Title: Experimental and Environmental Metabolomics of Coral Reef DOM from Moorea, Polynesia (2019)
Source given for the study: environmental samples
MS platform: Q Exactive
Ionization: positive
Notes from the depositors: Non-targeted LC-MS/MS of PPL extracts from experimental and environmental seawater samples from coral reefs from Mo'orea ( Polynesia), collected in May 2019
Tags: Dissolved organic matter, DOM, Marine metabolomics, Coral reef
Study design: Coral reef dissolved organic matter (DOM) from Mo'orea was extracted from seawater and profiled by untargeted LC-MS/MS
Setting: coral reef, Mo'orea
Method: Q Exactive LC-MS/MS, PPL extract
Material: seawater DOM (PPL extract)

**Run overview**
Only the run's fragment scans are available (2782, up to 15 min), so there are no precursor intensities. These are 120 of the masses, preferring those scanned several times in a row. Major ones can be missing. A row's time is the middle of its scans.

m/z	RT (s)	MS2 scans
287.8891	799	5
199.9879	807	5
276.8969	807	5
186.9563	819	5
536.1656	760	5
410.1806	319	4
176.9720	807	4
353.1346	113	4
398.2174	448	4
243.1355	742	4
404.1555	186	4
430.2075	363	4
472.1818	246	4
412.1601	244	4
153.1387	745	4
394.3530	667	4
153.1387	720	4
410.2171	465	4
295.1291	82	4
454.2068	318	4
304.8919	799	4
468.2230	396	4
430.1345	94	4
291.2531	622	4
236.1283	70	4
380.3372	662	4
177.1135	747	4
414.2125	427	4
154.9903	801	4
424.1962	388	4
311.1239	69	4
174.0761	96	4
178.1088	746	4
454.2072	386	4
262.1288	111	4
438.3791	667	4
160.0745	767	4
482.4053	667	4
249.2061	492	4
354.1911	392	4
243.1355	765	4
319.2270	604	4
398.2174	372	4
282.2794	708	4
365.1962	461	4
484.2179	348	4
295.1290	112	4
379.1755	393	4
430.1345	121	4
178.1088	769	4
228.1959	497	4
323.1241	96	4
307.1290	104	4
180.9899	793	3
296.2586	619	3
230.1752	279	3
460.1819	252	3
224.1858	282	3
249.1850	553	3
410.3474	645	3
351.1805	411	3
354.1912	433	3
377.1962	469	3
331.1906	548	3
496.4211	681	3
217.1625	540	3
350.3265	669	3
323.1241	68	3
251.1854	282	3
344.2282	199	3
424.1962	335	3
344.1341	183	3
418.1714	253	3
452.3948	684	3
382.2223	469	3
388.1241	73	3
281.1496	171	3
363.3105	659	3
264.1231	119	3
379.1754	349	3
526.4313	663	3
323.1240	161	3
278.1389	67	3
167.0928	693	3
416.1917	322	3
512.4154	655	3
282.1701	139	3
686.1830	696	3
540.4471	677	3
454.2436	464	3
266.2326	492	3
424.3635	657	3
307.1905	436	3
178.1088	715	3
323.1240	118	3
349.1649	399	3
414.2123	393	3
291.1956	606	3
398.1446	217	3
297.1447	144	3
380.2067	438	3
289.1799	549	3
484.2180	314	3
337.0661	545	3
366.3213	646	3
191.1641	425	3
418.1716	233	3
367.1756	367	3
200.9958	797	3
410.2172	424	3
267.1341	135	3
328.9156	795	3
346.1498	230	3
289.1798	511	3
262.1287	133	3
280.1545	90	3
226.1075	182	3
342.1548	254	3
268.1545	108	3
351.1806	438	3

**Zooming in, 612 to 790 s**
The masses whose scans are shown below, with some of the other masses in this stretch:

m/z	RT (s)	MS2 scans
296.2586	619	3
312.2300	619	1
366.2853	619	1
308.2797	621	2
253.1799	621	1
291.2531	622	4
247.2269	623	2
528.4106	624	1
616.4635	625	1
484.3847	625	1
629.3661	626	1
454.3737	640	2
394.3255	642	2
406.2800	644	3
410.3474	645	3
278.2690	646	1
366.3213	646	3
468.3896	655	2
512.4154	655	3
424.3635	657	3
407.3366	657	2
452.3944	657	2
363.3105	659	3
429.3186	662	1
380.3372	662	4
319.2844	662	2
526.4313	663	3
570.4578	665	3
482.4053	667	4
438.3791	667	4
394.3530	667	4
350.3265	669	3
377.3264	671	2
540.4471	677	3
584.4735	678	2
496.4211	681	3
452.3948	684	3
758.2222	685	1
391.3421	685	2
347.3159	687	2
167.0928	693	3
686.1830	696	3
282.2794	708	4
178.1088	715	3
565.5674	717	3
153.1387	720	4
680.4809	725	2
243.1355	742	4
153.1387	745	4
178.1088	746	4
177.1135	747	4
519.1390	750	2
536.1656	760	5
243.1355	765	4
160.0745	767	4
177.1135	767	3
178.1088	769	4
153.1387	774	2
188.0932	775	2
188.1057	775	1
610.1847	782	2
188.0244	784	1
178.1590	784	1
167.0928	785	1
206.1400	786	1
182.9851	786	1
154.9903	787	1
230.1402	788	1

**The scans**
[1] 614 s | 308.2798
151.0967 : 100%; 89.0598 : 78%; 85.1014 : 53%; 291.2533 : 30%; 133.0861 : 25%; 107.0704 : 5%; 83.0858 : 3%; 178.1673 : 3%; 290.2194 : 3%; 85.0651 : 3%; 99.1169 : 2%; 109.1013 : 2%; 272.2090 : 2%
Tentatively 2-[2-(2-decoxyethoxy)ethoxy]ethanol, CCCCCCCCCCOCCOCCOCCO or a related isomer (C16H34O4, [M+NH4]+). Class: Organooxygen compounds.
Annotated peaks: 85.1014 = C6H13+; 107.0704 = C4H11O3+; 151.0967 = C6H15O4+ (C10H23N lost); 291.2533 = C16H35O4+ (NH3 lost)

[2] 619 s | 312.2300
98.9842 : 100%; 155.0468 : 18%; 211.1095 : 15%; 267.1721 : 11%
Likely formula C14H31O4P ([M+NH4]+, ion C14H35NO4P+). Class: Organic phosphoric acids and derivatives.
Annotated peaks: 98.9842 = H4O4P+; 155.0468 = C4H12O4P+ (C10H23N lost); 211.1095 = C8H20O4P+ (C6H15N lost); 267.1721 = C12H28O4P+ (C2H7N lost)
Ranked candidates for C14H31O4P [M+NH4]+: dibutyl hexyl phosphate, CCCCCCOP(=O)(OCCCC)OCCCC, p=0.11; butyl ethyl octyl phosphate, CCCCCCCCOP(=O)(OCC)OCCCC, p=0.04; other, p=0.85

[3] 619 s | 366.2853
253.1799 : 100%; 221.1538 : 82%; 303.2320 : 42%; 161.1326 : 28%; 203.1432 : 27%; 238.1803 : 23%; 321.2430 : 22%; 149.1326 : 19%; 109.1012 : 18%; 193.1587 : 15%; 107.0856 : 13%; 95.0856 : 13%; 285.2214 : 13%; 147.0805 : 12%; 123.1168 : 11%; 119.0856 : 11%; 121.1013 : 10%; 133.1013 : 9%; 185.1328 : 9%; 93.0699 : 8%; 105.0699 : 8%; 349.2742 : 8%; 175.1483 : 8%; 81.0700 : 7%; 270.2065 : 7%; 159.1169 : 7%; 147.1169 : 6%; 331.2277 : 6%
Best ion formula, uncertain: C18H40NO6+. This scan alone may not settle the call.
Annotated peaks: 81.0700 = C6H9+; 93.0699 = C7H9+; 95.0856 = C7H11+; 105.0699 = C8H9+; 107.0856 = C8H11+; 109.1012 = C8H13+; 119.0856 = C9H11+; 121.1013 = C9H13+; 123.1168 = C9H15+; 133.1013 = C10H13+; 147.0805 = C10H11O+; 147.1169 = C11H15+; 149.1326 = C11H17+; 159.1169 = C12H15+; 161.1326 = C12H17+; 175.1483 = C13H19+; 185.1328 = C14H17+; 193.1587 = C13H21O+; 253.1799 = C15H25O3+; 270.2065 = C15H28NO3+

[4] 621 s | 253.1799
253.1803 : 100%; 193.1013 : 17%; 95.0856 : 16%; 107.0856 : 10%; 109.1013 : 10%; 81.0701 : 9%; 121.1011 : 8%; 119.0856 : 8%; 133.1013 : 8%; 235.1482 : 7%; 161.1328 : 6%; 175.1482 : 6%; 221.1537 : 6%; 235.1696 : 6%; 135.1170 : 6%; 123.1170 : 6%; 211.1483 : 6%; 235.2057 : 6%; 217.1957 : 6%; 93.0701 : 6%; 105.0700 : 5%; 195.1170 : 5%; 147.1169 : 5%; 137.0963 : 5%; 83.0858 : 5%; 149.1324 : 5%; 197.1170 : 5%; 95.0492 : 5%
The ion is C15H25O3+.
Annotated peaks: 81.0701 = C6H9+ (C9H16O3 lost); 83.0858 = C6H11+ (C9H14O3 lost); 93.0701 = C7H9+ (C8H16O3 lost); 95.0492 = C6H7O+ (C9H18O2 lost); 95.0856 = C7H11+ (C8H14O3 lost); 105.0700 = C8H9+ (C7H16O3 lost); 107.0856 = C8H11+ (C7H14O3 lost); 109.1013 = C8H13+ (C7H12O3 lost); 119.0856 = C9H11+ (C6H14O3 lost); 121.1011 = C9H13+ (C6H12O3 lost); 123.1170 = C9H15+ (C6H10O3 lost); 133.1013 = C10H13+ (C5H12O3 lost); 135.1170 = C10H15+ (C5H10O3 lost); 137.0963 = C9H13O+ (C6H12O2 lost); 147.1169 = C11H15+ (C4H10O3 lost); 149.1324 = C11H17+ (C4H8O3 lost); 161.1328 = C12H17+ (C3H8O3 lost); 175.1482 = C13H19+ (C2H6O3 lost); 197.1170 = C11H17O3+ (C4H8 lost); 221.1537 = C14H21O2+ (CH4O lost); 235.1696 = C15H23O2+ (H2O lost); 253.1803 = precursor

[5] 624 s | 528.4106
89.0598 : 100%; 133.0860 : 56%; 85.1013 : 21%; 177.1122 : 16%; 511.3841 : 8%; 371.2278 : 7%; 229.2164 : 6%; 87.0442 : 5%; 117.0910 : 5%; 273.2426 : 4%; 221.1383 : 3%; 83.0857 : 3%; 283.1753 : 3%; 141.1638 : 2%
Tentatively CCCCCCCCCCOCCOCCOCCOCCOCCOCCOCCOCCO or a related isomer (C26H54O9, [M+NH4]+). Class: Organooxygen compounds.
Annotated peaks: 85.1013 = C6H13+; 87.0442 = C4H7O2+; 89.0598 = C4H9O2+; 117.0910 = C6H13O2+; 133.0860 = C6H13O3+; 177.1122 = C8H17O4+; 229.2164 = C14H29O2+; 371.2278 = C16H35O9+ (C10H23N lost); 511.3841 = C26H55O9+ (NH3 lost)

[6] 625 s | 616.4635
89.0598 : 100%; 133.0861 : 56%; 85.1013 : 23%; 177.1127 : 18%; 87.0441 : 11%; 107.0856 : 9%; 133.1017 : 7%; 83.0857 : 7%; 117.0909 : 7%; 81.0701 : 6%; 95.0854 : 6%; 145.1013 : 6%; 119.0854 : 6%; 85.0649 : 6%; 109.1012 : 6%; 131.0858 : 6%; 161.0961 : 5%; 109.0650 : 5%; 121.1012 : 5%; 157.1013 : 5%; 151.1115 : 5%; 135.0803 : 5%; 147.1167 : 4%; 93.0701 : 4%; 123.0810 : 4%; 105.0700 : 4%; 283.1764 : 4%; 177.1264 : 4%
Tentatively CCCCCCCCCCOCCOCCOCCOCCOCCOCCOCCOCCOCCOCCO or a related isomer (C30H62O11, [M+NH4]+). Class: Organooxygen compounds.
Annotated peaks: 81.0701 = C6H9+; 83.0857 = C6H11+; 85.0649 = C5H9O+; 85.1013 = C6H13+; 87.0441 = C4H7O2+; 89.0598 = C4H9O2+; 93.0701 = C7H9+; 95.0854 = C7H11+; 105.0700 = C8H9+; 107.0856 = C8H11+; 109.0650 = C7H9O+; 109.1012 = C8H13+; 117.0909 = C6H13O2+; 119.0854 = C9H11+; 121.1012 = C9H13+; 123.0810 = C8H11O+; 131.0858 = C10H11+; 133.0861 = C6H13O3+; 133.1017 = C10H13+; 135.0803 = C9H11O+; 145.1013 = C11H13+; 147.1167 = C11H15+; 151.1115 = C10H15O+; 157.1013 = C12H13+; 161.0961 = C11H13O+; 177.1127 = C8H17O4+
Ranked candidates for C30H62O11 [M+NH4]+: CCCCCCCCCCOCCOCCOCCOCCOCCOCCOCCOCCOCCOCCO, p=0.35; other, p=0.65

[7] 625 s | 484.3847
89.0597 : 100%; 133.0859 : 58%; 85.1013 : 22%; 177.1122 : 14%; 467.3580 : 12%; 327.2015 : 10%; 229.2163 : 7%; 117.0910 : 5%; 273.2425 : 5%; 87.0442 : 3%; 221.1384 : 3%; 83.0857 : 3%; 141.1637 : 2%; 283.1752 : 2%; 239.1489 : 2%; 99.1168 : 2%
Tentatively CCCCCCCCCCOCCOCCOCCOCCOCCOCCOCCO or a related isomer (C24H50O8, [M+NH4]+). Class: Organooxygen compounds.
Annotated peaks: 85.1013 = C6H13+; 89.0597 = C4H9O2+; 117.0910 = C6H13O2+; 133.0859 = C6H13O3+; 177.1122 = C8H17O4+; 229.2163 = C14H29O2+; 327.2015 = C14H31O8+ (C10H23N lost); 467.3580 = C24H51O8+ (NH3 lost)

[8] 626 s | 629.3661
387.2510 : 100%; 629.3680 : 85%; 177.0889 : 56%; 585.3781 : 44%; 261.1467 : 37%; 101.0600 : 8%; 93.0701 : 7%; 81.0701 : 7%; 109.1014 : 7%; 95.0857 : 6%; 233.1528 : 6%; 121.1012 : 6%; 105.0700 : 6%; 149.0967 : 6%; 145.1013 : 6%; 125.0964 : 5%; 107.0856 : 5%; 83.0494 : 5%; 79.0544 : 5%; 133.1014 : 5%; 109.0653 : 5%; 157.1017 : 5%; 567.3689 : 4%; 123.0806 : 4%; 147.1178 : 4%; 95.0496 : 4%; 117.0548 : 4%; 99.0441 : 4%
Likely formula C34H54O9 ([M+Na]+, ion C34H54NaO9+).
Annotated peaks: 79.0544 = C6H7+; 81.0701 = C6H9+; 83.0494 = C5H7O+; 93.0701 = C7H9+; 95.0496 = C6H7O+; 95.0857 = C7H11+; 101.0600 = C5H9O2+; 105.0700 = C8H9+; 107.0856 = C8H11+; 109.0653 = C7H9O+; 109.1014 = C8H13+; 121.1012 = C9H13+; 123.0806 = C8H11O+; 125.0964 = C8H13O+; 133.1014 = C10H13+; 145.1013 = C11H13+; 147.1178 = C11H15+; 149.0967 = C10H13O+; 157.1017 = C12H13+; 177.0889 = C9H14NaO2+; 261.1467 = C14H22NaO3+; 387.2510 = C22H36NaO4+; 585.3781 = C33H54NaO7+ (CO2 lost); 629.3680 = precursor

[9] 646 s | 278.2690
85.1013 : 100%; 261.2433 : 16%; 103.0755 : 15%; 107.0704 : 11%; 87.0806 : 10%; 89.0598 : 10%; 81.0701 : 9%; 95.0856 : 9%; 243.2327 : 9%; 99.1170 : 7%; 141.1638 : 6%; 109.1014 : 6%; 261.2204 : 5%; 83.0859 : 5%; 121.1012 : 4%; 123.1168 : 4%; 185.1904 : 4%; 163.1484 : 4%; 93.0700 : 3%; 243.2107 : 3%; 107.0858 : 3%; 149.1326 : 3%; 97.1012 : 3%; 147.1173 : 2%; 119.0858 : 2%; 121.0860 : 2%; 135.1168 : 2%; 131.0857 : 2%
Likely formula C15H32O3 ([M+NH4]+, ion C15H36NO3+).
Annotated peaks: 81.0701 = C6H9+; 83.0859 = C6H11+; 85.1013 = C6H13+; 87.0806 = C5H11O+; 95.0856 = C7H11+; 99.1170 = C7H15+; 103.0755 = C5H11O2+; 107.0704 = C4H11O3+ (C11H25N lost); 109.1014 = C8H13+; 121.1012 = C9H13+; 123.1168 = C9H15+; 141.1638 = C10H21+; 185.1904 = C12H25O+; 243.2327 = C15H31O2+ (H2O + NH3 lost); 261.2433 = C15H33O3+ (NH3 lost)
Ranked candidates for C15H32O3 [M+NH4]+: CCCCCCCCCCOCCOCC(C)O (in silico), p=0.19; other, p=0.81

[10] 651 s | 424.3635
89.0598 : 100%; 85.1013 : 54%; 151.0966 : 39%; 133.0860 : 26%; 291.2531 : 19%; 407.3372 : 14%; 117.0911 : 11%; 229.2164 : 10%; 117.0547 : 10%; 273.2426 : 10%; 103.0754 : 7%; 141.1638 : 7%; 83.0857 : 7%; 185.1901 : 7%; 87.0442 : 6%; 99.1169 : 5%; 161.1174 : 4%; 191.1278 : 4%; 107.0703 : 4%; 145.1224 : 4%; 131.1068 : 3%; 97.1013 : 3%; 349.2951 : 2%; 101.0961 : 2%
Likely Laureth-5, CCCCCCCCCCCCOCCOCCOCCOCCOCCO or a close isomer (C22H46O6, [M+NH4]+). Class: Organooxygen compounds.
Annotated peaks: 83.0857 = C6H11+; 85.1013 = C6H13+; 87.0442 = C4H7O2+; 99.1169 = C7H15+; 103.0754 = C5H11O2+; 117.0547 = C5H9O3+; 117.0911 = C6H13O2+; 141.1638 = C10H21+; 151.0966 = C6H15O4+; 161.1174 = C8H17O3+; 185.1901 = C12H25O+; 191.1278 = C9H19O4+; 229.2164 = C14H29O2+; 291.2531 = C16H35O4+ (C6H15NO2 lost); 407.3372 = C22H47O6+ (NH3 lost)

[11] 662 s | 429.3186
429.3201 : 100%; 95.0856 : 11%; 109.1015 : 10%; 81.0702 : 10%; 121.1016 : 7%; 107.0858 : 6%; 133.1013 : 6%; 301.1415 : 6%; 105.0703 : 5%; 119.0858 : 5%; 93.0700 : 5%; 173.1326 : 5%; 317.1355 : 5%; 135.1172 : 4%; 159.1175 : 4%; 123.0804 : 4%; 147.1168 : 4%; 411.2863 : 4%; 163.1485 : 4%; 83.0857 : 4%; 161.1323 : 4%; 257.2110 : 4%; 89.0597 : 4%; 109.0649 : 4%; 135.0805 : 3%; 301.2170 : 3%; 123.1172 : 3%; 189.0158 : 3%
Comes out with scan 10, and the two masses fit one molecule, C22H46O6, as [M+NH4]+ there and [M+Na]+ here. That would make the ion C22H46NaO6+.
Annotated peaks: 81.0702 = C6H9+; 83.0857 = C6H11+; 93.0700 = C7H9+; 95.0856 = C7H11+; 105.0703 = C8H9+; 107.0858 = C8H11+; 109.0649 = C7H9O+; 109.1015 = C8H13+; 119.0858 = C9H11+; 121.1016 = C9H13+; 123.0804 = C8H11O+; 123.1172 = C9H15+; 133.1013 = C10H13+; 135.0805 = C9H11O+; 135.1172 = C10H15+; 147.1168 = C11H15+; 159.1175 = C12H15+; 161.1323 = C12H17+; 163.1485 = C12H19+; 173.1326 = C13H17+; 257.2110 = C15H29O3+; 429.3201 = precursor

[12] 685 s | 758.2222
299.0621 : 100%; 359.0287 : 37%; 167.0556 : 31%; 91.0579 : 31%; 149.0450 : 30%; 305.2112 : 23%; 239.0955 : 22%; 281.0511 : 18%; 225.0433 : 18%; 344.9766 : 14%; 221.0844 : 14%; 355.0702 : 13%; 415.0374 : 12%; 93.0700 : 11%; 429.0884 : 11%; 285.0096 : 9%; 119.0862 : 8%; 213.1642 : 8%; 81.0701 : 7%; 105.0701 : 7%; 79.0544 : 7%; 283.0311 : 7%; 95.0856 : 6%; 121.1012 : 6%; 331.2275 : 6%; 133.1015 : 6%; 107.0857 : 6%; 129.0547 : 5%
Low-mass fragments fit 149.0450 C5H9O5+, 133.1015 C10H13+, 129.0547 C6H9O3+, 121.1012 C9H13+, 107.0857 C8H11+, 105.0701 C8H9+, 95.0856 C7H11+, 93.0700 C7H9+, 81.0701 C6H9+, 79.0544 C6H7+.

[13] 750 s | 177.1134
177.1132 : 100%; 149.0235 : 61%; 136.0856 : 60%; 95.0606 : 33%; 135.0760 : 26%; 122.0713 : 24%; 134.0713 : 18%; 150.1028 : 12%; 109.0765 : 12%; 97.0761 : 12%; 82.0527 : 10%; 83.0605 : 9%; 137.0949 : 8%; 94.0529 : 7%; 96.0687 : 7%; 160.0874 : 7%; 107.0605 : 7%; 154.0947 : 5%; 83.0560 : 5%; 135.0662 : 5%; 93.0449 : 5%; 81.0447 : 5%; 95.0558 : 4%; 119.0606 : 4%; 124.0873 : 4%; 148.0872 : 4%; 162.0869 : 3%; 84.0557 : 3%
The ion is C9H13N4+.
Annotated peaks: 81.0447 = C4H5N2+ (C5H8N2 lost); 83.0605 = C4H7N2+ (C5H6N2 lost); 84.0557 = C3H6N3+ (C6H7N lost); 93.0449 = C5H5N2+ (C4H8N2 lost); 94.0529 = C5H6N2+•; 95.0606 = C5H7N2+ (C4H6N2 lost); 97.0761 = C5H9N2+ (C4H4N2 lost); 107.0605 = C6H7N2+ (C3H6N2 lost); 109.0765 = C6H9N2+ (C3H4N2 lost); 119.0606 = C7H7N2+ (C2H6N2 lost); 122.0713 = C6H8N3+ (C3H5N lost); 124.0873 = C6H10N3+ (C3H3N lost); 134.0713 = C7H8N3+ (C2H5N lost); 135.0662 = C6H7N4+ (C3H6 lost); 137.0949 = C7H11N3+•; 148.0872 = C8H10N3+ (CH3N lost); 150.1028 = C8H12N3+ (HCN lost); 160.0874 = C9H10N3+ (NH3 lost); 177.1132 = precursor

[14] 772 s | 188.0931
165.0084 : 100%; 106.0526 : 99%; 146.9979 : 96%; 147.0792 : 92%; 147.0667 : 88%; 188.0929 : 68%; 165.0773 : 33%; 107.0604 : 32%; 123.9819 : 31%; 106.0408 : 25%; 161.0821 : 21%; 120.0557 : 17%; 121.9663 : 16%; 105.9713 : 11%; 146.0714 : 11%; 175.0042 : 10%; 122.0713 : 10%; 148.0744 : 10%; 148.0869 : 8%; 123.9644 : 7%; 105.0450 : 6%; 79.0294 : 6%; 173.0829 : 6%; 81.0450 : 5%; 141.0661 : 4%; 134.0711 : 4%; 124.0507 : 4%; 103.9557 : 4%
The ion is C9H10N5+.
Annotated peaks: 79.0294 = C4H3N2+ (C5H7N3 lost); 81.0450 = C4H5N2+ (C5H5N3 lost); 105.0450 = C6H5N2+ (C3H5N3 lost); 106.0408 = C5H4N3+ (C4H6N2 lost); 106.0526 = C6H6N2+•; 107.0604 = C6H7N2+ (C3H3N3 lost); 120.0557 = C6H6N3+ (C3H4N2 lost); 122.0713 = C6H8N3+ (C3H2N2 lost); 134.0711 = C7H8N3+ (C2H2N2 lost); 146.0714 = C8H8N3+ (CH2N2 lost); 147.0667 = C7H7N4+ (C2H3N lost); 147.0792 = C8H9N3+•; 148.0744 = C7H8N4+•; 148.0869 = C8H10N3+ (CN2 lost); 161.0821 = C8H9N4+ (HCN lost); 188.0929 = precursor

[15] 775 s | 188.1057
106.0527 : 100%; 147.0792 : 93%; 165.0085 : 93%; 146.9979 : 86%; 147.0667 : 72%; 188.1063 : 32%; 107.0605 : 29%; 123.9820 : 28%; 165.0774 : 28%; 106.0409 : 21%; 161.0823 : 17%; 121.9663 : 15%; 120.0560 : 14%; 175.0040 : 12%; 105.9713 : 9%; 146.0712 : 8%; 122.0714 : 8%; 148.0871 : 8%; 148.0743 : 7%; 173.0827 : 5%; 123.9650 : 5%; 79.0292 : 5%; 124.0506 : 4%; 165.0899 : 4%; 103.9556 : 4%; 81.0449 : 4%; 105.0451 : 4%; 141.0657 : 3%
Low-mass fragments fit 173.0827 C9H9N4+, 161.0823 C8H9N4+, 148.0871 C8H10N3+, 147.0667 C7H7N4+, 146.0712 C8H8N3+, 122.0714 C6H8N3+, 120.0560 C6H6N3+.

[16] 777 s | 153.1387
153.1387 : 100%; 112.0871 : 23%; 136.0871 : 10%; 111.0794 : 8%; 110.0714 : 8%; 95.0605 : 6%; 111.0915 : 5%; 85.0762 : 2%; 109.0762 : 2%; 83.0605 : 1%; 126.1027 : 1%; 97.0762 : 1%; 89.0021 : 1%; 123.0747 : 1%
Best ion formula, uncertain: C9H17N2+. The call may need more than this one scan.

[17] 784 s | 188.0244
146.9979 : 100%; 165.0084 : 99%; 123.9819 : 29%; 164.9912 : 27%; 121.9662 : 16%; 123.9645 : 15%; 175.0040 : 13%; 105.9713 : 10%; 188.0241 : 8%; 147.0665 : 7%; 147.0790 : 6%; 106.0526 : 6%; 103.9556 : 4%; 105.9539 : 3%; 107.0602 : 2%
Probably not a sample metabolite as such: iron adduct ion, FeC5H12N2O2+.

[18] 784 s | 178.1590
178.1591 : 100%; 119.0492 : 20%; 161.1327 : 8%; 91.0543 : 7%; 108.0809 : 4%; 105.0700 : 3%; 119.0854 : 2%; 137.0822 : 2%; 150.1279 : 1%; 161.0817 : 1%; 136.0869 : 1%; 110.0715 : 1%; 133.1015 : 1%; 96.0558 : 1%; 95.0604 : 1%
Likely formula C12H19N ([M+H]+, ion C12H20N+).
Annotated peaks: 91.0543 = C7H7+ (C5H13N lost); 105.0700 = C8H9+ (C4H11N lost); 108.0809 = C7H10N+ (C5H10 lost); 119.0854 = C9H11+ (C3H9N lost); 150.1279 = C10H16N+ (C2H4 lost); 161.1327 = C12H17+ (NH3 lost); 178.1591 = precursor

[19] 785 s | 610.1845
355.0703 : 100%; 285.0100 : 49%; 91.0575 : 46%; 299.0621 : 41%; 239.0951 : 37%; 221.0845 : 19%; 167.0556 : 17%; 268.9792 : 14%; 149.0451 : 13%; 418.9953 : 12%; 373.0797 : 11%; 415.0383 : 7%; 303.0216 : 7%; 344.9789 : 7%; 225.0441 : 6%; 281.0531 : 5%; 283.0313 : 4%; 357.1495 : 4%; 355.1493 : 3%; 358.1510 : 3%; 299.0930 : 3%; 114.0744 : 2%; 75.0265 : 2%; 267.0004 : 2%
Reads as siloxane background ion.

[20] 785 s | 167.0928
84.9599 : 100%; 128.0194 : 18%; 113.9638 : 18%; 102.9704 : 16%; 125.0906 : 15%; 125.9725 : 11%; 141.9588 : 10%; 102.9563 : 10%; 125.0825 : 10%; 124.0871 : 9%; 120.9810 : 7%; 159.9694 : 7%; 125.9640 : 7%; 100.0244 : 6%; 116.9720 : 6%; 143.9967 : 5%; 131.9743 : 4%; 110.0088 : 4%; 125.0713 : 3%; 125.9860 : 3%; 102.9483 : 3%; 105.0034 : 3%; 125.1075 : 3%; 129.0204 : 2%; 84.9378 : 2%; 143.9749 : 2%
The ion is C7H11N4O+. This scan alone may not settle the call. Some main peaks are unassigned, so the spectrum may be mixed.

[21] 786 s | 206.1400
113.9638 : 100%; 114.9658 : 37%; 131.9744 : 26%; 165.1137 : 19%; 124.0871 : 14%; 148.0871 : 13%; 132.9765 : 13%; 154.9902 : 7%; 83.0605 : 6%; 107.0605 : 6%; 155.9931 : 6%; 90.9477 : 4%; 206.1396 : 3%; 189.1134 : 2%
The ion is C10H16N5+. This ion alone may not settle the call. Some main peaks are unassigned, so the spectrum may be mixed.

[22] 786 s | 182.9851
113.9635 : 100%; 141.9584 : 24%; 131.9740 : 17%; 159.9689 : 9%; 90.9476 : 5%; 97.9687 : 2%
Reads as inorganic or metal-containing ion.

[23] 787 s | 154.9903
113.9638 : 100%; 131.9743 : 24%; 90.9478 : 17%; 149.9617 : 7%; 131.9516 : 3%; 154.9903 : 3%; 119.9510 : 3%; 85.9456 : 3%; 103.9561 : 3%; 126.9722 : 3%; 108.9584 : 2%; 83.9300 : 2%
Reads as inorganic or metal-containing ion.

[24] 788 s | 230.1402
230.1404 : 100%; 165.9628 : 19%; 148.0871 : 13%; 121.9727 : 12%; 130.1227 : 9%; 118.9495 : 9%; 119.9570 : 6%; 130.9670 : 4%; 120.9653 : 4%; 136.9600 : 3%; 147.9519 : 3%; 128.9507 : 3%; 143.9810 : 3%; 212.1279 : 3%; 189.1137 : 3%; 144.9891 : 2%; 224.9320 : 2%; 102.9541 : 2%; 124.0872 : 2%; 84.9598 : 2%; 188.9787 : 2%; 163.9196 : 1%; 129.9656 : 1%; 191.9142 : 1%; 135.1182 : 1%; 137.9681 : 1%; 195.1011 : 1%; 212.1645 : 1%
The ion is C12H16N5+. This ion alone may not settle the call.

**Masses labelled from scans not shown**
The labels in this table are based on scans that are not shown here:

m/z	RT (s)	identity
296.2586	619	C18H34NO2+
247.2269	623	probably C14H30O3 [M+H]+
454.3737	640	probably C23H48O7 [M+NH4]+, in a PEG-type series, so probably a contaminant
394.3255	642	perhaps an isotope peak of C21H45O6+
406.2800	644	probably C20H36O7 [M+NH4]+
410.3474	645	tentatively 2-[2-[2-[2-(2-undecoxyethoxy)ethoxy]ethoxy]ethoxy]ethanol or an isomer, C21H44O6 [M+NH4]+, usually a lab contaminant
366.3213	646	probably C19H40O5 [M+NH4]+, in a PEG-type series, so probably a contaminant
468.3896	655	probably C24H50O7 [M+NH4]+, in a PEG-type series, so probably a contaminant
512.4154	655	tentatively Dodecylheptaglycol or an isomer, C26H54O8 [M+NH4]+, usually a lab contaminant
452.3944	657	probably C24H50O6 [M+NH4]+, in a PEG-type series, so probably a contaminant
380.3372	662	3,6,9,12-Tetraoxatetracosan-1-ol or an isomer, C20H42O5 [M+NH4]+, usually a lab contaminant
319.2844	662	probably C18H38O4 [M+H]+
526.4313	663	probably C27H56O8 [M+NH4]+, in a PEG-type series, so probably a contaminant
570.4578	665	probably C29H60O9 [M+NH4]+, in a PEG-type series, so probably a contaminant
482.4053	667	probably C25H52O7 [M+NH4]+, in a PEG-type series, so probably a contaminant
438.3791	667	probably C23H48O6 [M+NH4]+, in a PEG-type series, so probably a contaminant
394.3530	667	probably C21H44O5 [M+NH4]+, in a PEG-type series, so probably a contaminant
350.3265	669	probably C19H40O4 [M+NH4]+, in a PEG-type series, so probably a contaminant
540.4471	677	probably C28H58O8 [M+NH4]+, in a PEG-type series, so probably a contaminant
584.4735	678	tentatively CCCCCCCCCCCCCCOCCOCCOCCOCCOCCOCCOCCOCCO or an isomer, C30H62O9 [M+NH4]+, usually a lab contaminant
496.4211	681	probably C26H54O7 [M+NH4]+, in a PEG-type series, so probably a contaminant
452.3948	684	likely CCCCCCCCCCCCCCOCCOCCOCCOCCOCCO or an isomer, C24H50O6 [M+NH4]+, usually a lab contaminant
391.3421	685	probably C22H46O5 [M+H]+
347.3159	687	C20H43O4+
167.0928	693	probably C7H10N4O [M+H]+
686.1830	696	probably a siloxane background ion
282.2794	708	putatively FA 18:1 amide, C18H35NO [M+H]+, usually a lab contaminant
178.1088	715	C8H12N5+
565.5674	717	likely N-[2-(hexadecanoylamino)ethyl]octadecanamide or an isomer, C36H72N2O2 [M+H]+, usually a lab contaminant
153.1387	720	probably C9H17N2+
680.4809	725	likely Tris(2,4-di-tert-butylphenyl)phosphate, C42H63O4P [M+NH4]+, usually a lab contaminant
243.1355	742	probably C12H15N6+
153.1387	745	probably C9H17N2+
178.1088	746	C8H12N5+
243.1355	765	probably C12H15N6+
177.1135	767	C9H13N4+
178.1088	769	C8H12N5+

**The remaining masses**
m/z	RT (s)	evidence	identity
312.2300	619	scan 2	probably C14H31O4P [M+NH4]+
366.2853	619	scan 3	tentatively C18H40NO6+
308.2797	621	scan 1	tentatively 2-[2-(2-decoxyethoxy)ethoxy]ethanol or an isomer, C16H34O4 [M+NH4]+, usually a lab contaminant
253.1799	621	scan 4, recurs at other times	C15H25O3+ (perhaps background, or a peak's tail)
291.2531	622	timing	probably [M+H]+ of the molecule that gives 308.2797 (tentatively 2-[2-(2-decoxyethoxy)ethoxy]ethanol or an isomer), usually a lab contaminant
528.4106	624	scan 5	tentatively CCCCCCCCCCOCCOCCOCCOCCOCCOCCOCCOCCO or an isomer, C26H54O9 [M+NH4]+, usually a lab contaminant
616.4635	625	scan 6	tentatively CCCCCCCCCCOCCOCCOCCOCCOCCOCCOCCOCCOCCOCCO or an isomer, C30H62O11 [M+NH4]+, usually a lab contaminant
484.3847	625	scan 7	tentatively CCCCCCCCCCOCCOCCOCCOCCOCCOCCOCCO or an isomer, C24H50O8 [M+NH4]+, usually a lab contaminant
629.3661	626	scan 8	probably C34H54O9 [M+Na]+
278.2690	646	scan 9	probably C15H32O3 [M+NH4]+, in a PEG-type series, so probably a contaminant
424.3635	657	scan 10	likely Laureth-5 or an isomer, C22H46O6 [M+NH4]+, usually a lab contaminant
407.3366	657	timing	probably [M+H]+ of the molecule that gives 424.3635 (likely Laureth-5 or an isomer), usually a lab contaminant
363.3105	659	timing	probably [M+H]+ of the molecule that gives 380.3372 (3,6,9,12-Tetraoxatetracosan-1-ol or an isomer), usually a lab contaminant
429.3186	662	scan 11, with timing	probably [M+Na]+ of the molecule that gives 424.3635 (likely Laureth-5 or an isomer), usually a lab contaminant
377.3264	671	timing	probably [M+H]+ of the molecule that gives 394.3530 (C21H44O5), in a PEG-type series, so probably a contaminant
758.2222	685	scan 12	no label
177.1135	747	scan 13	C9H13N4+
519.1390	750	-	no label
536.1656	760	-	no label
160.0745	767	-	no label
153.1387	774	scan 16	tentatively C9H17N2+
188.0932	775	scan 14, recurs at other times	C9H10N5+ (perhaps background, or a peak's tail)
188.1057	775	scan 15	no label
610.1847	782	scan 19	probably a siloxane background ion
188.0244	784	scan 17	probably an iron adduct ion
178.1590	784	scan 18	probably C12H19N [M+H]+
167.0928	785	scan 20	probably C7H11N4O+ (the spectrum may be mixed)
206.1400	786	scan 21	probably C10H16N5+ (the spectrum may be mixed)
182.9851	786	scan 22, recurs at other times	probably an inorganic or metal-containing ion (perhaps background, or a peak's tail)
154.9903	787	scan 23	probably an inorganic or metal-containing ion
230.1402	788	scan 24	probably C12H16N5+

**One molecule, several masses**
- At 621 s, 2 masses probably come from one molecule, tentatively 2-[2-(2-decoxyethoxy)ethoxy]ethanol or an isomer (C16H34O4), usually a lab contaminant: 308.2797 [M+NH4]+ and 291.2531 [M+H]+.
- At 657 s, 3 masses probably come from one molecule, likely Laureth-5 or an isomer (C22H46O6), usually a lab contaminant: 424.3635 [M+NH4]+, 407.3366 [M+H]+ and 429.3186 [M+Na]+.
- At 662 s, 2 masses probably come from one molecule, 3,6,9,12-Tetraoxatetracosan-1-ol or an isomer (C20H42O5), usually a lab contaminant: 380.3372 [M+NH4]+ and 363.3105 [M+H]+.
- At 667 s, 2 masses probably come from one molecule, C21H44O5, in a PEG-type series, so probably a contaminant: 394.3530 [M+NH4]+ and 377.3264 [M+H]+.